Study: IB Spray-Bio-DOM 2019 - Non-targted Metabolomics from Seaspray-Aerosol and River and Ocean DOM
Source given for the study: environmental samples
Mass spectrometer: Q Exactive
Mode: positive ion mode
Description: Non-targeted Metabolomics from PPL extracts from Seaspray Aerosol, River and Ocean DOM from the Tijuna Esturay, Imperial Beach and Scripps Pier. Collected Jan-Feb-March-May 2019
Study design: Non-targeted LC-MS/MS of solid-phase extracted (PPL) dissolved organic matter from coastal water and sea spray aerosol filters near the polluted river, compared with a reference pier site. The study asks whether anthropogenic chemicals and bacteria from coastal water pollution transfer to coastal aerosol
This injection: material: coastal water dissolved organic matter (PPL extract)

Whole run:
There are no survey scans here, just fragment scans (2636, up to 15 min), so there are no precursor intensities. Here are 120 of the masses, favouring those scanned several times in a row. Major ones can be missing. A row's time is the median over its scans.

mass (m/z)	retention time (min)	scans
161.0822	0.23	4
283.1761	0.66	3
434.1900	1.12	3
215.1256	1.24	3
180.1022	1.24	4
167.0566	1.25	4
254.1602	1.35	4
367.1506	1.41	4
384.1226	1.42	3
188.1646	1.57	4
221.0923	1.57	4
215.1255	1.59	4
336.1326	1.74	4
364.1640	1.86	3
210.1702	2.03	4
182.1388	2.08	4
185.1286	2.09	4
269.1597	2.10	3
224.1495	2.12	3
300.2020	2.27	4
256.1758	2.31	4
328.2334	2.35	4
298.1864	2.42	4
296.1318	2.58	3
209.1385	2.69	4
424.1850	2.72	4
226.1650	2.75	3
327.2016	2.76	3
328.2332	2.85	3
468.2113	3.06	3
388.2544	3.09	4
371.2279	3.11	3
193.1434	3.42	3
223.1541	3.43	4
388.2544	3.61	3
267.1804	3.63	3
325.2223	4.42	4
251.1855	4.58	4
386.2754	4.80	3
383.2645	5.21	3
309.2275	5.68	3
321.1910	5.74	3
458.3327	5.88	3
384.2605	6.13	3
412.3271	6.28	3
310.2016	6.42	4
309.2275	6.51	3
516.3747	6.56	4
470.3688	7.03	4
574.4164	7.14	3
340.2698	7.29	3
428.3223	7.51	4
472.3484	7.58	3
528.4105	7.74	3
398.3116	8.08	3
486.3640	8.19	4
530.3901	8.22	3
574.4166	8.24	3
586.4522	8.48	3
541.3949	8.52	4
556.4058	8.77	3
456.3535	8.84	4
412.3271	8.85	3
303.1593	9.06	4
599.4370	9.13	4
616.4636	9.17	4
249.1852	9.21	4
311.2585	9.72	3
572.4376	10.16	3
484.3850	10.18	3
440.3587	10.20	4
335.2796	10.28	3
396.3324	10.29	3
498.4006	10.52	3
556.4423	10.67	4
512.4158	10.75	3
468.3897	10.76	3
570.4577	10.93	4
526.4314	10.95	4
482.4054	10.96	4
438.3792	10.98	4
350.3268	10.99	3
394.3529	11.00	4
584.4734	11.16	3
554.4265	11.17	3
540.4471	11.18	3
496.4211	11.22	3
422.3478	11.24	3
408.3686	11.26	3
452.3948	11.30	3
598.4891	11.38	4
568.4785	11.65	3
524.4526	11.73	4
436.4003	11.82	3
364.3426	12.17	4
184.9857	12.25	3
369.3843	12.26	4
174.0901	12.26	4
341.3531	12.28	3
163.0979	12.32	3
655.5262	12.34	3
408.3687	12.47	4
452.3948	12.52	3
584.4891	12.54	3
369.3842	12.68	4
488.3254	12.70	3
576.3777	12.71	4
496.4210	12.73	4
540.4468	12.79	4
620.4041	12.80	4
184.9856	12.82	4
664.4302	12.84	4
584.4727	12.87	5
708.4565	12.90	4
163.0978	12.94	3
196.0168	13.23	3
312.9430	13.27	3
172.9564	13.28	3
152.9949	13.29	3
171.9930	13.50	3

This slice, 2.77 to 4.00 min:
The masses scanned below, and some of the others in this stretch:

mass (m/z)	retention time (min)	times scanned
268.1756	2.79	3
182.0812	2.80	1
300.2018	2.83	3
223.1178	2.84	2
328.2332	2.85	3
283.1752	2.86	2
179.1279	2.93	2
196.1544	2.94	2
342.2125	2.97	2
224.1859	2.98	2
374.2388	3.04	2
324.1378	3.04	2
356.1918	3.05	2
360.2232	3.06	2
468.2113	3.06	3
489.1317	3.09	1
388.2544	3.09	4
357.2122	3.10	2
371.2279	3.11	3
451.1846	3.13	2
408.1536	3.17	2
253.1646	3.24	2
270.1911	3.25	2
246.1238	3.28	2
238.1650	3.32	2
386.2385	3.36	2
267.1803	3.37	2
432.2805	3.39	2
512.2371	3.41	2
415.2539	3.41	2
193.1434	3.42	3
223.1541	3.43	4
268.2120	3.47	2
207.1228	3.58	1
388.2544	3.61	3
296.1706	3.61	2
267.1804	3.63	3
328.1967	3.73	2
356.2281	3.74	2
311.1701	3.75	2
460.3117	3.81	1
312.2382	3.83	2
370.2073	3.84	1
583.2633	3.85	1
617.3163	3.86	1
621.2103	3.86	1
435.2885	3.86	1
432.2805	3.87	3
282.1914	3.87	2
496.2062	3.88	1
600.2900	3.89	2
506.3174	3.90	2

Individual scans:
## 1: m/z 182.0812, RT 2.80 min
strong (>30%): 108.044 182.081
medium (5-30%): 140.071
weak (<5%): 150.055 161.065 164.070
Tentatively N-(4-hydroxy-3-methoxyphenyl)acetamide, COc1cc(NC(C)=O)ccc1O (C9H11NO3, [M+H]+).
Candidates for C9H11NO3 [M+H]+, with the chance of each: N-(4-hydroxy-3-methoxyphenyl)acetamide, COc1cc(NC(C)=O)ccc1O: 0.53; N-(3-hydroxy-4-methoxyphenyl)acetamide, COc1ccc(NC(C)=O)cc1O: 0.09; not listed: 0.38
Peaks: m/z 108.044 C6H6NO+; m/z 140.071 C7H10NO2+; m/z 150.055 C8H8NO2+; m/z 164.070 C9H10NO2+; m/z 182.081 precursor

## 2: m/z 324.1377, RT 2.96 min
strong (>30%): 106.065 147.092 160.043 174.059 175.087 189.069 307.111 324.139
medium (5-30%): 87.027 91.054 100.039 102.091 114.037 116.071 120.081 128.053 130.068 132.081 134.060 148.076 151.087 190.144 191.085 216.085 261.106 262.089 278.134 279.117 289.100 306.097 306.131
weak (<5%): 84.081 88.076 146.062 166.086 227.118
[M+H]+ of C15H21N3O3S, probably CC1(C)SC(CNC(=O)C(N)c2ccccc2)NC1C(=O)O. Likely class: Carboxylic acids and derivatives.
Candidates for C15H21N3O3S [M+H]+, with the chance of each: CC1(C)SC(CNC(=O)C(N)c2ccccc2)NC1C(=O)O: 0.71; not listed: 0.29
Peaks: m/z 84.081 C5H10N+; m/z 87.027 C4H7S+; m/z 88.076 C4H10NO+; m/z 91.054 C7H7+ benzyl/tropylium; m/z 100.039 C4H6NO2+; m/z 102.091 C5H12NO+; m/z 106.065 C7H8N+ from *C(N)c1ccccc1; m/z 114.037 C5H8NS+; m/z 116.071 C5H10NO2+; m/z 120.081 C8H10N+; m/z 128.053 C6H10NS+; m/z 130.068 C6H12NS+; m/z 132.081 C9H10N+; m/z 134.060 C8H8NO+ from *C(=O)C(N)c1ccccc1; m/z 147.092 C9H11N2+; m/z 148.076 C9H10NO+; m/z 151.087 C8H11N2O+ from *NC(=O)C(N)c1ccccc1; m/z 160.043 C6H10NO2S+ from *C1NC(C(=O)O)C(C)(C)S1; m/z 166.086 C9H12NO2+; m/z 174.059 C7H12NO2S+ from *CC1NC(C(=O)O)C(C)(C)S1; m/z 175.087 C10H11N2O+; m/z 189.069 C7H13N2O2S+ from *NCC1NC(C(=O)O)C(C)(C)S1; m/z 191.085 C7H15N2O2S+ from *NCC1NC(C(=O)O)C(C)(C)S1; m/z 216.085 C13H14NS+; m/z 227.118 C14H15N2O+; m/z 261.106 C14H17N2OS+; m/z 262.089 C14H16NO2S+; m/z 279.117 C14H19N2O2S+; m/z 289.100 C15H17N2O2S+; m/z 307.111 C15H19N2O3S+; m/z 324.139 precursor

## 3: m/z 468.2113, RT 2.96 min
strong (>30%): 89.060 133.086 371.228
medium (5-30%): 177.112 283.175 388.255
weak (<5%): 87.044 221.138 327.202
Tentatively O=S(=O)(O)OCCOCCOCCOCCOCCOCCOCCOCCO (C16H34O12S, [M+NH4]+). Likely class: Organic sulfuric acids and derivatives.
Candidates for C16H34O12S [M+NH4]+, with the chance of each: O=S(=O)(O)OCCOCCOCCOCCOCCOCCOCCOCCO: 0.66; not listed: 0.34
Peaks: m/z 87.044 C4H7O2+; m/z 89.060 C4H9O2+; m/z 177.112 C8H17O4+; m/z 221.138 C10H21O5+; m/z 283.175 C12H27O7+; m/z 327.202 C14H31O8+; m/z 371.228 C16H35O9+

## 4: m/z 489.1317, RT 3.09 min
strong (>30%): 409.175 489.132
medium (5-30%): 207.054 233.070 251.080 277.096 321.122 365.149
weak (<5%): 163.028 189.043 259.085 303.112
Mass differences fit SO3 to 409.175. No confident formula. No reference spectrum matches.

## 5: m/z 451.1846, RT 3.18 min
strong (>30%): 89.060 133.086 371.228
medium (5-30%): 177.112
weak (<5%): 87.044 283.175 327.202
This mass peaks at the same time as that of scan 3, and together they fit one molecule, C16H34O12S, as [M+NH4]+ there and [M+H]+ here. Tentatively O=S(=O)(O)OCCOCCOCCOCCOCCOCCOCCOCCO (C16H34O12S, [M+H]+). Likely class: Organic sulfuric acids and derivatives.
Candidates for C16H34O12S [M+H]+, with the chance of each: O=S(=O)(O)OCCOCCOCCOCCOCCOCCOCCOCCO: 0.52; not listed: 0.48
Peaks: m/z 89.060 C4H9O2+; m/z 177.112 C8H17O4+; m/z 283.175 C12H27O7+; m/z 371.228 C16H35O9+

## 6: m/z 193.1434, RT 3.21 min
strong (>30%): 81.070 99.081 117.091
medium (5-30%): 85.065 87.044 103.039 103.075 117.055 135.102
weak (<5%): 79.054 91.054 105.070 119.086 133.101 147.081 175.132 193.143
C9H21O4+; most likely C9H20O4 as [M+H]+. No structure assigned.
Candidates for C9H20O4 [M+H]+, with the chance of each: 2-ethyl-2-(2-hydroxypropoxymethyl)propane-1,3-diol, CCC(CO)(CO)COCC(C)O: 0.14; 2-ethyl-2-(3-hydroxypropoxymethyl)propane-1,3-diol, CCC(CO)(CO)COCCCO: 0.13; not listed: 0.73
Peaks: m/z 79.054 C6H7+; m/z 81.070 C6H9+; m/z 85.065 C5H9O+; m/z 87.044 C4H7O2+; m/z 99.081 C6H11O+; m/z 103.039 C4H7O3+; m/z 103.075 C5H11O2+; m/z 117.091 C6H13O2+; m/z 135.102 C6H15O3+; m/z 193.143 precursor

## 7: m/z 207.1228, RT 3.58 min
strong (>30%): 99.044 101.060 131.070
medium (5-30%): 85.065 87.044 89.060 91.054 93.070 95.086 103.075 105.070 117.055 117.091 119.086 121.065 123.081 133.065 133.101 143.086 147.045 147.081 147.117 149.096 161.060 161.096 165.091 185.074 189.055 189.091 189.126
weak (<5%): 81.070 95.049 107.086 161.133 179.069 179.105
C9H19O5+; most likely C9H18O5 as [M+H]+. No structure assigned.
Peaks: m/z 81.070 C6H9+; m/z 85.065 C5H9O+; m/z 87.044 C4H7O2+; m/z 89.060 C4H9O2+; m/z 91.054 C7H7+; m/z 93.070 C7H9+; m/z 95.049 C6H7O+; m/z 95.086 C7H11+; m/z 99.044 C5H7O2+; m/z 101.060 C5H9O2+; m/z 103.075 C5H11O2+; m/z 105.070 C8H9+; m/z 107.086 C8H11+; m/z 117.055 C5H9O3+; m/z 117.091 C6H13O2+; m/z 121.065 C8H9O+; m/z 123.081 C8H11O+; m/z 131.070 C6H11O3+

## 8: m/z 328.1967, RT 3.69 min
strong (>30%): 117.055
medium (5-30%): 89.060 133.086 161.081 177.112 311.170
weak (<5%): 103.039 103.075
[M+NH4]+ of C13H26O8, probably COC(=O)COCCOCCOCCOCCOCCO.
Candidates for C13H26O8 [M+NH4]+, with the chance of each: COC(=O)COCCOCCOCCOCCOCCO: 0.73; not listed: 0.27
Peaks: m/z 89.060 C4H9O2+ from *CCOCCO; m/z 117.055 C5H9O3+; m/z 161.081 C7H13O4+; m/z 177.112 C8H17O4+ from *CCOCCOCCOCCO; m/z 311.170 C13H27O8+

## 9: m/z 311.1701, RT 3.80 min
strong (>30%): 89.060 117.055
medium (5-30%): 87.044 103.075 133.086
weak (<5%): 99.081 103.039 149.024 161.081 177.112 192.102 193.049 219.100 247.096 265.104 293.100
Comes out with scan 8, and the two masses fit one molecule, C13H26O8, as [M+NH4]+ there and [M+H]+ here. [M+H]+ of C13H26O8; a weak lead is COC(=O)COCCOCCOCCOCCOCCO or something close to it.
Candidates for C13H26O8 [M+H]+, with the chance of each: COC(=O)COCCOCCOCCOCCOCCO: 0.21; not listed: 0.79
Peaks: m/z 87.044 C4H7O2+; m/z 89.060 C4H9O2+; m/z 103.039 C4H7O3+; m/z 103.075 C5H11O2+; m/z 117.055 C5H9O3+

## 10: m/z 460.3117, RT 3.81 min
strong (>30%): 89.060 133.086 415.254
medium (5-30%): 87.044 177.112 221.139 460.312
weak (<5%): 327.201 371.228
Tentatively PEG-10EO, CCOCCOCCOCCOCCOCCOCCOCCOCCOCCO (C20H42O10, [M+NH4]+).
Candidates for C20H42O10 [M+NH4]+, with the chance of each: PEG-10EO, CCOCCOCCOCCOCCOCCOCCOCCOCCOCCO: 0.55; not listed: 0.45
Peaks: m/z 87.044 C4H7O2+; m/z 89.060 C4H9O2+; m/z 177.112 C8H17O4+; m/z 221.139 C10H21O5+; m/z 415.254 C18H39O10+; m/z 460.312 precursor

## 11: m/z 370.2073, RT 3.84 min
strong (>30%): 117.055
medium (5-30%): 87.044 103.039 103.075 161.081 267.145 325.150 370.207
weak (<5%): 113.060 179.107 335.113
C15H32NO9+; most likely C15H28O9 as [M+NH4]+. No structure assigned.
Candidates for C15H28O9 [M+NH4]+, with the chance of each: COC(=O)CCOCCOCCOCCOCCOCC(=O)OC: 0.21; COC(=O)CCOCCOCCOCCOCCOCCC(=O)O: 0.13; not listed: 0.66
Peaks: m/z 87.044 C4H7O2+; m/z 103.039 C4H7O3+; m/z 103.075 C5H11O2+; m/z 113.060 C6H9O2+; m/z 117.055 C5H9O3+; m/z 161.081 C7H13O4+; m/z 267.145 C11H23O7+; m/z 325.150 C13H25O9+; m/z 370.207 precursor

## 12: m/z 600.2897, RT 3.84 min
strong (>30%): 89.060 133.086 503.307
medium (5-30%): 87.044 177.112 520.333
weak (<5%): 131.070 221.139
Tentatively O=S(=O)(O)OCCOCCOCCOCCOCCOCCOCCOCCOCCOCCOCCO (C22H46O15S, [M+NH4]+).
Candidates for C22H46O15S [M+NH4]+, with the chance of each: O=S(=O)(O)OCCOCCOCCOCCOCCOCCOCCOCCOCCOCCOCCO: 0.67; not listed: 0.33
Peaks: m/z 87.044 C4H7O2+; m/z 89.060 C4H9O2+; m/z 177.112 C8H17O4+; m/z 503.307 C22H47O12+

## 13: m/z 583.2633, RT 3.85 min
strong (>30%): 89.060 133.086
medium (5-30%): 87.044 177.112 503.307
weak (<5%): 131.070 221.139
Comes out with scan 12, and the two masses fit one molecule, C22H46O15S, as [M+NH4]+ there and [M+H]+ here. Tentatively O=S(=O)(O)OCCOCCOCCOCCOCCOCCOCCOCCOCCOCCOCCO (C22H46O15S, [M+H]+). Likely class: Organic sulfuric acids and derivatives.
Candidates for C22H46O15S [M+H]+, with the chance of each: O=S(=O)(O)OCCOCCOCCOCCOCCOCCOCCOCCOCCOCCOCCO: 0.52; not listed: 0.48
Peaks: m/z 87.044 C4H7O2+; m/z 89.060 C4H9O2+; m/z 177.112 C8H17O4+; m/z 503.307 C22H47O12+

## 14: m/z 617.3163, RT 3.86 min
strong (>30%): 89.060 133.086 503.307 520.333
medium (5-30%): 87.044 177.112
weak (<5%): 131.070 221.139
Best ion formula, uncertain: C22H53N2O15S+. Another ion of the same compound would help confirm this.
Peaks: m/z 87.044 C4H7O2+; m/z 89.060 C4H9O2+; m/z 177.112 C8H17O4+

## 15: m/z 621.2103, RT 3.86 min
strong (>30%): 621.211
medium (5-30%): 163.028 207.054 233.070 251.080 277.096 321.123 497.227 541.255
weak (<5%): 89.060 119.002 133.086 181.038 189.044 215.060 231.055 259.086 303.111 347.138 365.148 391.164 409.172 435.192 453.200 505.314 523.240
Mass differences fit SO3 to 541.255. Small ions: 89.060 C4H9O2+. No confident formula. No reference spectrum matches.

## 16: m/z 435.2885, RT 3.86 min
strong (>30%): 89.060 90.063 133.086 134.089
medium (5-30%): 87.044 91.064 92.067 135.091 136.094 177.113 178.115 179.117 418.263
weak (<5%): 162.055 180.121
Mass differences fit NH3 to 418.263. Small ions: 89.060 C4H9O2+, 87.044 C4H7O2+. Commonly read as 89.060 (polyethylene glycol unit), though other structures fit. No confident formula. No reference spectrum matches.

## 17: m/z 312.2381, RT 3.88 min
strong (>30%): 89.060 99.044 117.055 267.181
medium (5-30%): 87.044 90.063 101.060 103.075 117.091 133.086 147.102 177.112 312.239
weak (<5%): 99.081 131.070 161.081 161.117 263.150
C14H34NO6+; most likely C14H30O6 as [M+NH4]+. No structure assigned. Likely class: Organooxygen compounds. This scan alone may not settle the call.
Peaks: m/z 87.044 C4H7O2+; m/z 89.060 C4H9O2+; m/z 99.044 C5H7O2+; m/z 99.081 C6H11O+; m/z 101.060 C5H9O2+; m/z 103.075 C5H11O2+; m/z 117.055 C5H9O3+; m/z 117.091 C6H13O2+; m/z 131.070 C6H11O3+; m/z 147.102 C7H15O3+; m/z 267.181 C12H27O6+; m/z 312.239 precursor

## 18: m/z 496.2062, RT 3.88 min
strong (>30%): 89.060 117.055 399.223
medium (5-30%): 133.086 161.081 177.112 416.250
Mass differences fit SO3 to 416.250. Small ions: 161.081 C7H13O4+, 117.055 C5H9O3+, 89.060 C4H9O2+. Commonly read as 89.060 (polyethylene glycol unit), though other structures fit. Tentative formulas, best first: C17H38NO13S+, score 0.08. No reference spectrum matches.

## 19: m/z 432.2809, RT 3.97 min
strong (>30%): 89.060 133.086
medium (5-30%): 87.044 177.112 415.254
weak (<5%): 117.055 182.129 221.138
[M+NH4]+ of C18H38O10, probably Nonaethylene glycol, OCCOCCOCCOCCOCCOCCOCCOCCOCCO.
Candidates for C18H38O10 [M+NH4]+, with the chance of each: Nonaethylene glycol, OCCOCCOCCOCCOCCOCCOCCOCCOCCO: 0.72; not listed: 0.28
Peaks: m/z 87.044 C4H7O2+; m/z 89.060 C4H9O2+ from *CCOCCO; m/z 117.055 C5H9O3+; m/z 177.112 C8H17O4+ from *CCOCCOCCOCCO; m/z 415.254 C18H39O10+

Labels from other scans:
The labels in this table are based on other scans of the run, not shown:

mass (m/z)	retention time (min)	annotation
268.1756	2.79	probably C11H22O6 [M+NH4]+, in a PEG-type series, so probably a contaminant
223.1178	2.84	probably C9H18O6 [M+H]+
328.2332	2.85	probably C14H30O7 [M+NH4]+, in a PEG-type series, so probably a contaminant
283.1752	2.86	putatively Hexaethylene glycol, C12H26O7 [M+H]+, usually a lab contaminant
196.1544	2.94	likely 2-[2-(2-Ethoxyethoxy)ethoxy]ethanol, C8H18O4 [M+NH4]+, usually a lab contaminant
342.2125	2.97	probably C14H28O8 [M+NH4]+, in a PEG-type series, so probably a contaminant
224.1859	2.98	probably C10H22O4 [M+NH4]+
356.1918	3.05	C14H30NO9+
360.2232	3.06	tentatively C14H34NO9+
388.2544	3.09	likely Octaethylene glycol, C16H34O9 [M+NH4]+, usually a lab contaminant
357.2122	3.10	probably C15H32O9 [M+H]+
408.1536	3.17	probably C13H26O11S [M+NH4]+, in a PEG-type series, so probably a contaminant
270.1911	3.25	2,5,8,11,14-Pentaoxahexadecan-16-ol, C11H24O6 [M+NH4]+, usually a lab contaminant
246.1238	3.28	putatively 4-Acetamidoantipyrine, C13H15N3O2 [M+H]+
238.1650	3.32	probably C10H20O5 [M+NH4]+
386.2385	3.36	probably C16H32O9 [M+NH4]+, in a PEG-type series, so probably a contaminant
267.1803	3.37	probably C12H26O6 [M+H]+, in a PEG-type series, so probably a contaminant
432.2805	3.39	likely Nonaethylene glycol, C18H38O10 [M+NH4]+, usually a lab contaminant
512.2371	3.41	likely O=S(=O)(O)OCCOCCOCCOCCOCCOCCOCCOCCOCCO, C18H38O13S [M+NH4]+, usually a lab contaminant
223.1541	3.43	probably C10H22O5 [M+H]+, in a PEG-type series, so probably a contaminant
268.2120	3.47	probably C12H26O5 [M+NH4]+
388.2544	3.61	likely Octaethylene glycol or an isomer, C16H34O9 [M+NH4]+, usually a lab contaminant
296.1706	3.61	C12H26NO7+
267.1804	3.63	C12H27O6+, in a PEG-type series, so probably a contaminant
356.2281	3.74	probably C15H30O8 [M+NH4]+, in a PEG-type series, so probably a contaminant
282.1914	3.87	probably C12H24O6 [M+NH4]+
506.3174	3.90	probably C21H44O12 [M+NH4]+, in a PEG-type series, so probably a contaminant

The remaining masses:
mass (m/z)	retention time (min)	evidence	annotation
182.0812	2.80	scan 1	tentatively N-(4-hydroxy-3-methoxyphenyl)acetamide, C9H11NO3 [M+H]+
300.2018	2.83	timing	probably [M+NH4]+ of the molecule that gives 283.1752 (putatively Hexaethylene glycol), usually a lab contaminant
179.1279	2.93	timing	probably [M+H]+ of the molecule that gives 196.1544 (likely 2-[2-(2-Ethoxyethoxy)ethoxy]ethanol), usually a lab contaminant
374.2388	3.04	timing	probably [M+NH4]+ of the molecule that gives 357.2122 (C15H32O9)
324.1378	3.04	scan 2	likely CC1(C)SC(CNC(=O)C(N)c2ccccc2)NC1C(=O)O, C15H21N3O3S [M+H]+
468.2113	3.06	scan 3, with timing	probably [M+NH4]+ of the molecule that gives 451.1846 (tentatively O=S(=O)(O)OCCOCCOCCOCCOCCOCCOCCOCCO), usually a lab contaminant
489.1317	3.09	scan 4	unlabelled
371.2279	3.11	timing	probably [M+H]+ of the molecule that gives 388.2544 (likely Octaethylene glycol), usually a lab contaminant
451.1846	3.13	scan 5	tentatively O=S(=O)(O)OCCOCCOCCOCCOCCOCCOCCOCCO, C16H34O12S [M+H]+, usually a lab contaminant
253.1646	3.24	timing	probably [M+H]+ of the molecule that gives 270.1911 (2,5,8,11,14-Pentaoxahexadecan-16-ol), usually a lab contaminant
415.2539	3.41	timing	probably [M+H]+ of the molecule that gives 432.2805 (likely Nonaethylene glycol), usually a lab contaminant
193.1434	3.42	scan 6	probably C9H20O4 [M+H]+
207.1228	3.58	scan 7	probably C9H18O5 [M+H]+
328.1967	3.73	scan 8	likely COC(=O)COCCOCCOCCOCCOCCO, C13H26O8 [M+NH4]+, usually a lab contaminant
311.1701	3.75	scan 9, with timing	probably [M+H]+ of the molecule that gives 328.1967 (likely COC(=O)COCCOCCOCCOCCOCCO), usually a lab contaminant
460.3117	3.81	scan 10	tentatively PEG-10EO, C20H42O10 [M+NH4]+, usually a lab contaminant
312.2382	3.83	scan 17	probably C14H30O6 [M+NH4]+
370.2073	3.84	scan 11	probably C15H28O9 [M+NH4]+, in a PEG-type series, so probably a contaminant
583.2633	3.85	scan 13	tentatively O=S(=O)(O)OCCOCCOCCOCCOCCOCCOCCOCCOCCOCCOCCO, C22H46O15S [M+H]+, usually a lab contaminant
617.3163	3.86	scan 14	tentatively C22H53N2O15S+
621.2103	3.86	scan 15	unlabelled
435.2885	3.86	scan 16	unlabelled
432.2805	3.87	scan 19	likely Nonaethylene glycol, C18H38O10 [M+NH4]+, usually a lab contaminant
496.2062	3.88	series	probably an ethoxylated polymer, one of a series with steps of C2H4O
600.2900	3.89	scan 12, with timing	probably [M+NH4]+ of the molecule that gives 583.2633 (tentatively O=S(=O)(O)OCCOCCOCCOCCOCCOCCOCCOCCOCCOCCOCCO), usually a lab contaminant

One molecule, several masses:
- At 2.86 min, 2 masses probably come from one molecule, putatively Hexaethylene glycol (C12H26O7), usually a lab contaminant: 283.1752 [M+H]+ and 300.2018 [M+NH4]+.
- At 2.94 min, 2 masses probably come from one molecule, likely 2-[2-(2-Ethoxyethoxy)ethoxy]ethanol (C8H18O4), usually a lab contaminant: 196.1544 [M+NH4]+ and 179.1279 [M+H]+.
- At 3.09 min, 2 masses probably come from one molecule, likely Octaethylene glycol (C16H34O9), usually a lab contaminant: 388.2544 [M+NH4]+ and 371.2279 [M+H]+.
- At 3.10 min, 2 masses probably come from one molecule, C15H32O9: 357.2122 [M+H]+ and 374.2388 [M+NH4]+.
- At 3.13 min, 2 masses probably come from one molecule, tentatively O=S(=O)(O)OCCOCCOCCOCCOCCOCCOCCOCCO (C16H34O12S), usually a lab contaminant: 451.1846 [M+H]+ and 468.2113 [M+NH4]+.
- At 3.25 min, 2 masses probably come from one molecule, 2,5,8,11,14-Pentaoxahexadecan-16-ol (C11H24O6), usually a lab contaminant: 270.1911 [M+NH4]+ and 253.1646 [M+H]+.
- At 3.39 min, 2 masses probably come from one molecule, likely Nonaethylene glycol (C18H38O10), usually a lab contaminant: 432.2805 [M+NH4]+ and 415.2539 [M+H]+.
- At 3.73 min, 2 masses probably come from one molecule, likely COC(=O)COCCOCCOCCOCCOCCO (C13H26O8), usually a lab contaminant: 328.1967 [M+NH4]+ and 311.1701 [M+H]+.
- At 3.85 min, 2 masses probably come from one molecule, tentatively O=S(=O)(O)OCCOCCOCCOCCOCCOCCOCCOCCOCCOCCOCCO (C22H46O15S), usually a lab contaminant: 583.2633 [M+H]+ and 600.2900 [M+NH4]+.